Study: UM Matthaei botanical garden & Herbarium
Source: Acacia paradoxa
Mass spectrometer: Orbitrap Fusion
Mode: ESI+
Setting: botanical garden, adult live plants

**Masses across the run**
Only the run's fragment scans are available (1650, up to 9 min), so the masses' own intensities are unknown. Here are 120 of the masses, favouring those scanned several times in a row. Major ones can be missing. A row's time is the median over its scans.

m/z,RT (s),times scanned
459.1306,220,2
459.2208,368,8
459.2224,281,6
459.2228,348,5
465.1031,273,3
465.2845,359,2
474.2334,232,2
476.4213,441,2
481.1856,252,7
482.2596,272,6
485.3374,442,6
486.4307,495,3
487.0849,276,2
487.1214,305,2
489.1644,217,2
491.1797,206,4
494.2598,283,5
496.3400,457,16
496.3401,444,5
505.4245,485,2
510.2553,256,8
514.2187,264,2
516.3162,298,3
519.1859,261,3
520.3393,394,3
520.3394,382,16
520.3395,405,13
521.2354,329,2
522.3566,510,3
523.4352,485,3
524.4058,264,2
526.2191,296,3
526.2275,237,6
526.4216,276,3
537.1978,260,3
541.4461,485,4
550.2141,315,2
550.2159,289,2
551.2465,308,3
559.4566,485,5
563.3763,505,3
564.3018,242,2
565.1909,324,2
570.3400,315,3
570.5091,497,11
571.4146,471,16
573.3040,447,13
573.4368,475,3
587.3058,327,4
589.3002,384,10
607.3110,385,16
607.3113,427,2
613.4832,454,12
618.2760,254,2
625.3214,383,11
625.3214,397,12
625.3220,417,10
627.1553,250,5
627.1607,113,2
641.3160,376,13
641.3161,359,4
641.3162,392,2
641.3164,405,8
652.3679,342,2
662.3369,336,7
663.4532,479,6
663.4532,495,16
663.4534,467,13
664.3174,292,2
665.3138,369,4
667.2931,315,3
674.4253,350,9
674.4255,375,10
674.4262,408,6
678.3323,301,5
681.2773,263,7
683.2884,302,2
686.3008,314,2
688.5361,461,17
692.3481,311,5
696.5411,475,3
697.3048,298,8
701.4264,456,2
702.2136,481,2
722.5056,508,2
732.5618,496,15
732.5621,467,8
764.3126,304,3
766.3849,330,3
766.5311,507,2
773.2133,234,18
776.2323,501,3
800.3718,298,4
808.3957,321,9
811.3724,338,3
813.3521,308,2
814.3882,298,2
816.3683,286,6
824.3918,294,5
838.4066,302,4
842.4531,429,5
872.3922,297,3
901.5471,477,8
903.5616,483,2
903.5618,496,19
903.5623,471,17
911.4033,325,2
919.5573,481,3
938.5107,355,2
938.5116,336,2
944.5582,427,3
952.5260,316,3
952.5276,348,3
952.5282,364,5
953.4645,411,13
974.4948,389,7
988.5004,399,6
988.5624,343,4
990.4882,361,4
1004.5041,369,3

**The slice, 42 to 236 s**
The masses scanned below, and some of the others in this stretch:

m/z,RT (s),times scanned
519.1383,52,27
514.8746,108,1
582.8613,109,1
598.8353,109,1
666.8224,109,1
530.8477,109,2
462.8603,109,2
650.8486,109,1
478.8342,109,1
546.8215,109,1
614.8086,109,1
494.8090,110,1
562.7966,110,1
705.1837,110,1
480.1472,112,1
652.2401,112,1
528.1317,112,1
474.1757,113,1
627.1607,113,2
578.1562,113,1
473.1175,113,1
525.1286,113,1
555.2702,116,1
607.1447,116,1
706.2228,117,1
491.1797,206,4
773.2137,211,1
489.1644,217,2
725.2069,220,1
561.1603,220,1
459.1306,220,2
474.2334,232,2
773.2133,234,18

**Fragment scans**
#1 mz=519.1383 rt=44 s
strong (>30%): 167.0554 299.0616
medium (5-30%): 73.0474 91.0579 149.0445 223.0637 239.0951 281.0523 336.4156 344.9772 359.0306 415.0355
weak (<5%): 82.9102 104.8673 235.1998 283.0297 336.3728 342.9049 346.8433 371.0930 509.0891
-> Reads as siloxane background ion. (p = 0.95)

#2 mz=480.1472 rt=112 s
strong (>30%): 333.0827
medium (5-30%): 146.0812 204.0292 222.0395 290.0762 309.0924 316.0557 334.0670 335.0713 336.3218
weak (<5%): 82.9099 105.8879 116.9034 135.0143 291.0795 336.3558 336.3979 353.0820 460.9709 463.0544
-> Ion formula probably C20H27NNaO11+. (p = 0.88) Class: Carboxylic acids and derivatives. Another ion of the same compound would help confirm this.

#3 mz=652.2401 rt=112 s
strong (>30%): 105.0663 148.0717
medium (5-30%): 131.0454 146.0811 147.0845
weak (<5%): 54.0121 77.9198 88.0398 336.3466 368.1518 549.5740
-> Small ions: 146.0811 C6H12NO3+, 105.0663 C3H9N2O2+.

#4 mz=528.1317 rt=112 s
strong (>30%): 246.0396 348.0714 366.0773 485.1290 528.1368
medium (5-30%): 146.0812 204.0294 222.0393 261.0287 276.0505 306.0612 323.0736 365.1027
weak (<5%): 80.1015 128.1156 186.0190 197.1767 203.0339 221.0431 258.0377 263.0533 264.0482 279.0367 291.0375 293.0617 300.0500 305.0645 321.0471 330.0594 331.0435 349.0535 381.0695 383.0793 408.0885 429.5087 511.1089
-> Losses from the precursor: HNCO to 485.1290. Small ions: 146.0812 C6H12NO3+. Formula candidates: C26H26NO9S+ 0.65.

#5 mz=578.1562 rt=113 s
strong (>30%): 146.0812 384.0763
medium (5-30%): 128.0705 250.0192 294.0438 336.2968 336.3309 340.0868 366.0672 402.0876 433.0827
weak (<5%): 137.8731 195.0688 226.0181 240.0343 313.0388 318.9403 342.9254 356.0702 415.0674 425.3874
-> Small ions: 146.0812 C6H12NO3+. Formula candidates: C23H32NO14S+ 0.28.

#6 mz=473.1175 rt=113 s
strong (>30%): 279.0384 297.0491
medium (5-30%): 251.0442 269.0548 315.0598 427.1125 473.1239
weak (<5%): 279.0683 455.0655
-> Formula candidates: C20H22N2NaO10+ 0.22.

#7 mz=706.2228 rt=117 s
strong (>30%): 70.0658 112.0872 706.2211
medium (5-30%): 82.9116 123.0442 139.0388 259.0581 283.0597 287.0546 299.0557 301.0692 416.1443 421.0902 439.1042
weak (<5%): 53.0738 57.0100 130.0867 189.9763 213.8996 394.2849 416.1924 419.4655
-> Small ions: 112.0872 C5H10N3+, 70.0658 C4H8N+. Commonly read as 70.0658 (proline immonium), though other structures fit.

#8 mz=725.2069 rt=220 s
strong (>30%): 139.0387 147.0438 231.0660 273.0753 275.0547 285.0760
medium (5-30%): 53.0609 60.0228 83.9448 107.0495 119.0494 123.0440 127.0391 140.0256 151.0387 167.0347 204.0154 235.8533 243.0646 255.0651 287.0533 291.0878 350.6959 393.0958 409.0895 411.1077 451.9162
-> C36H37O16+; most likely C36H36O16 as [M+H]+. No structure assigned. (p = 0.98). Class: Flavonoids.
Candidates for C36H36O16 [M+H]+, with the chance of each: 0.09 OCC1OC(OC2Cc3c(O)cc(O)c(C4c5c(O)cc(O)cc5OC(c5ccc(O)cc5)C4O)c3OC2c2ccc(O)c(O)c2)C(O)C(O)C1O; 0.04 OCC1OC(OC2C(c3ccc(O)cc3)Oc3cc(O)cc(O)c3C2c2c(O)cc(O)c3c2OC(c2ccc(O)c(O)c2)C(O)C3)C(O)C(O)C1O; 0.87 something else

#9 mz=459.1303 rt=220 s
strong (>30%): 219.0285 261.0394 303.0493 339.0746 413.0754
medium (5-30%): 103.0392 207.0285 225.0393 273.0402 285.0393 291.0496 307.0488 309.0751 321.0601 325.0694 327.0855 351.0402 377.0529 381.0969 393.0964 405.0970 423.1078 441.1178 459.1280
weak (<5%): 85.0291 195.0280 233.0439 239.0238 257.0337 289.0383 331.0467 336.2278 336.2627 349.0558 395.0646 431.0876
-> Ion formula C23H23O10+; adduct and structure open. (p = 0.99)

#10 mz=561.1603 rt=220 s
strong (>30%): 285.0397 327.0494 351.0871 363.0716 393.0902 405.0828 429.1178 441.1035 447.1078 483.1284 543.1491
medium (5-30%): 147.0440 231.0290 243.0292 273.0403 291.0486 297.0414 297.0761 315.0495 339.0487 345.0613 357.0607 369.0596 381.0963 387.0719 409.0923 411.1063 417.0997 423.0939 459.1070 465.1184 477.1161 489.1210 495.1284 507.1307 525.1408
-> C27H29O13+; most likely C27H28O13 as [M+H]+. No structure assigned. (p = 0.77)

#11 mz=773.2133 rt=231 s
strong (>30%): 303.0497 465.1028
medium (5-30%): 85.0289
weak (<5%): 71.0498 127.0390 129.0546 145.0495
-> C33H41O21+; most likely C33H40O21 as [M+H]+. No structure assigned. (p = 1.00). Class: Flavonoids.
Candidates for C33H40O21 [M+H]+, with the chance of each: 0.08 CC1OC(OC2C(Oc3c(-c4ccc(O)c(O)c4)oc4cc(OC5OC(CO)C(O)C(O)C5O)cc(O)c4c3=O)OC(CO)C(O)C2O)C(O)C(O)C1O; 0.04 CC1OC(OCC2OC(Oc3c(-c4ccc(O)cc4)oc4cc(O)c(OC5OC(CO)C(O)C(O)C5O)c(O)c4c3=O)C(O)C(O)C2O)C(O)C(O)C1O; 0.03 CC1OC(OCC2OC(Oc3cc(O)c4c(=O)c(OC5OC(CO)C(O)C(O)C5O)c(-c5ccc(O)c(O)c5)oc4c3)C(O)C(O)C2O)C(O)C(O)C1O; 0.85 something else

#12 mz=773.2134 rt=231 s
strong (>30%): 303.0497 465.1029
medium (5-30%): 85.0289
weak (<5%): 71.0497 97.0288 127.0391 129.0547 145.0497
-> C33H41O21+; most likely C33H40O21 as [M+H]+. No structure assigned. (p = 1.00). Class: Flavonoids.
Candidates for C33H40O21 [M+H]+, with the chance of each: 0.08 CC1OC(OC2C(Oc3c(-c4ccc(O)c(O)c4)oc4cc(OC5OC(CO)C(O)C(O)C5O)cc(O)c4c3=O)OC(CO)C(O)C2O)C(O)C(O)C1O; 0.04 CC1OC(OCC2OC(Oc3c(-c4ccc(O)cc4)oc4cc(O)c(OC5OC(CO)C(O)C(O)C5O)c(O)c4c3=O)C(O)C(O)C2O)C(O)C(O)C1O; 0.03 CC1OC(OCC2OC(Oc3cc(O)c4c(=O)c(OC5OC(CO)C(O)C(O)C5O)c(-c5ccc(O)c(O)c5)oc4c3)C(O)C(O)C2O)C(O)C(O)C1O; 0.85 something else

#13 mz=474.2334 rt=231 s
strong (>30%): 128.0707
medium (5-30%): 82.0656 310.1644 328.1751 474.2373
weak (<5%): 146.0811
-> Losses from the precursor: C6H10O4 to 328.1751. Small ions: 82.0656 C5H8N+. Formula candidates: C22H36NO10+ 0.88.

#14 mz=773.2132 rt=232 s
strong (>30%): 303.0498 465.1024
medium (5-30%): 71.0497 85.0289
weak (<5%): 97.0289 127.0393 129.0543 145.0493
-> C33H41O21+; most likely C33H40O21 as [M+H]+. No structure assigned. (p = 1.00). Class: Flavonoids.
Candidates for C33H40O21 [M+H]+, with the chance of each: 0.08 CC1OC(OC2C(Oc3c(-c4ccc(O)c(O)c4)oc4cc(OC5OC(CO)C(O)C(O)C5O)cc(O)c4c3=O)OC(CO)C(O)C2O)C(O)C(O)C1O; 0.04 CC1OC(OCC2OC(Oc3c(-c4ccc(O)cc4)oc4cc(O)c(OC5OC(CO)C(O)C(O)C5O)c(O)c4c3=O)C(O)C(O)C2O)C(O)C(O)C1O; 0.03 CC1OC(OCC2OC(Oc3cc(O)c4c(=O)c(OC5OC(CO)C(O)C(O)C5O)c(-c5ccc(O)c(O)c5)oc4c3)C(O)C(O)C2O)C(O)C(O)C1O; 0.85 something else

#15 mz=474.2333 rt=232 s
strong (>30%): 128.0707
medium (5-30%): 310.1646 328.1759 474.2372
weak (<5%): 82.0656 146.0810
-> The ion is best explained as C22H36NO10+.

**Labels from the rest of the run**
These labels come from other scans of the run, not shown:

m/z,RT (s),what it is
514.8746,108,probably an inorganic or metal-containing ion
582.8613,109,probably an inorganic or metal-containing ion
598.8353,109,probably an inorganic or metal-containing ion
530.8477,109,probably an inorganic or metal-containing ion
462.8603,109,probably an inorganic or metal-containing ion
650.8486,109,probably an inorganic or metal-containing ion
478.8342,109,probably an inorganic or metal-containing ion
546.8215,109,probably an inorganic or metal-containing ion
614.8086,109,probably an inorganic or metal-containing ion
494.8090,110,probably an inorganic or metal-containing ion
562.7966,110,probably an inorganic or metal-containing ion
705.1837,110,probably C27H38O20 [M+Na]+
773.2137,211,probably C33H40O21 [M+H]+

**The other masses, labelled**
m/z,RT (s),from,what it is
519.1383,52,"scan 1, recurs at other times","probably a siloxane background ion (perhaps background, or a peak's tail)"
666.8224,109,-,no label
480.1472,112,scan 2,tentatively C20H27NNaO11+
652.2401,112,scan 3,no label
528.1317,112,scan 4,no label
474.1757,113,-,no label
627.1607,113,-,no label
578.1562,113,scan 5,no label
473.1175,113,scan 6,no label
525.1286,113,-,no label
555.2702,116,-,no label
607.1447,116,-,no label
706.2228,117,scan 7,no label
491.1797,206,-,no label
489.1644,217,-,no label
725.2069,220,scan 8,probably C36H36O16 [M+H]+
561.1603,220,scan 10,probably C27H28O13 [M+H]+
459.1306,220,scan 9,C23H23O10+
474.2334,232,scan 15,C22H36NO10+
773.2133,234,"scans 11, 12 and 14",probably C33H40O21 [M+H]+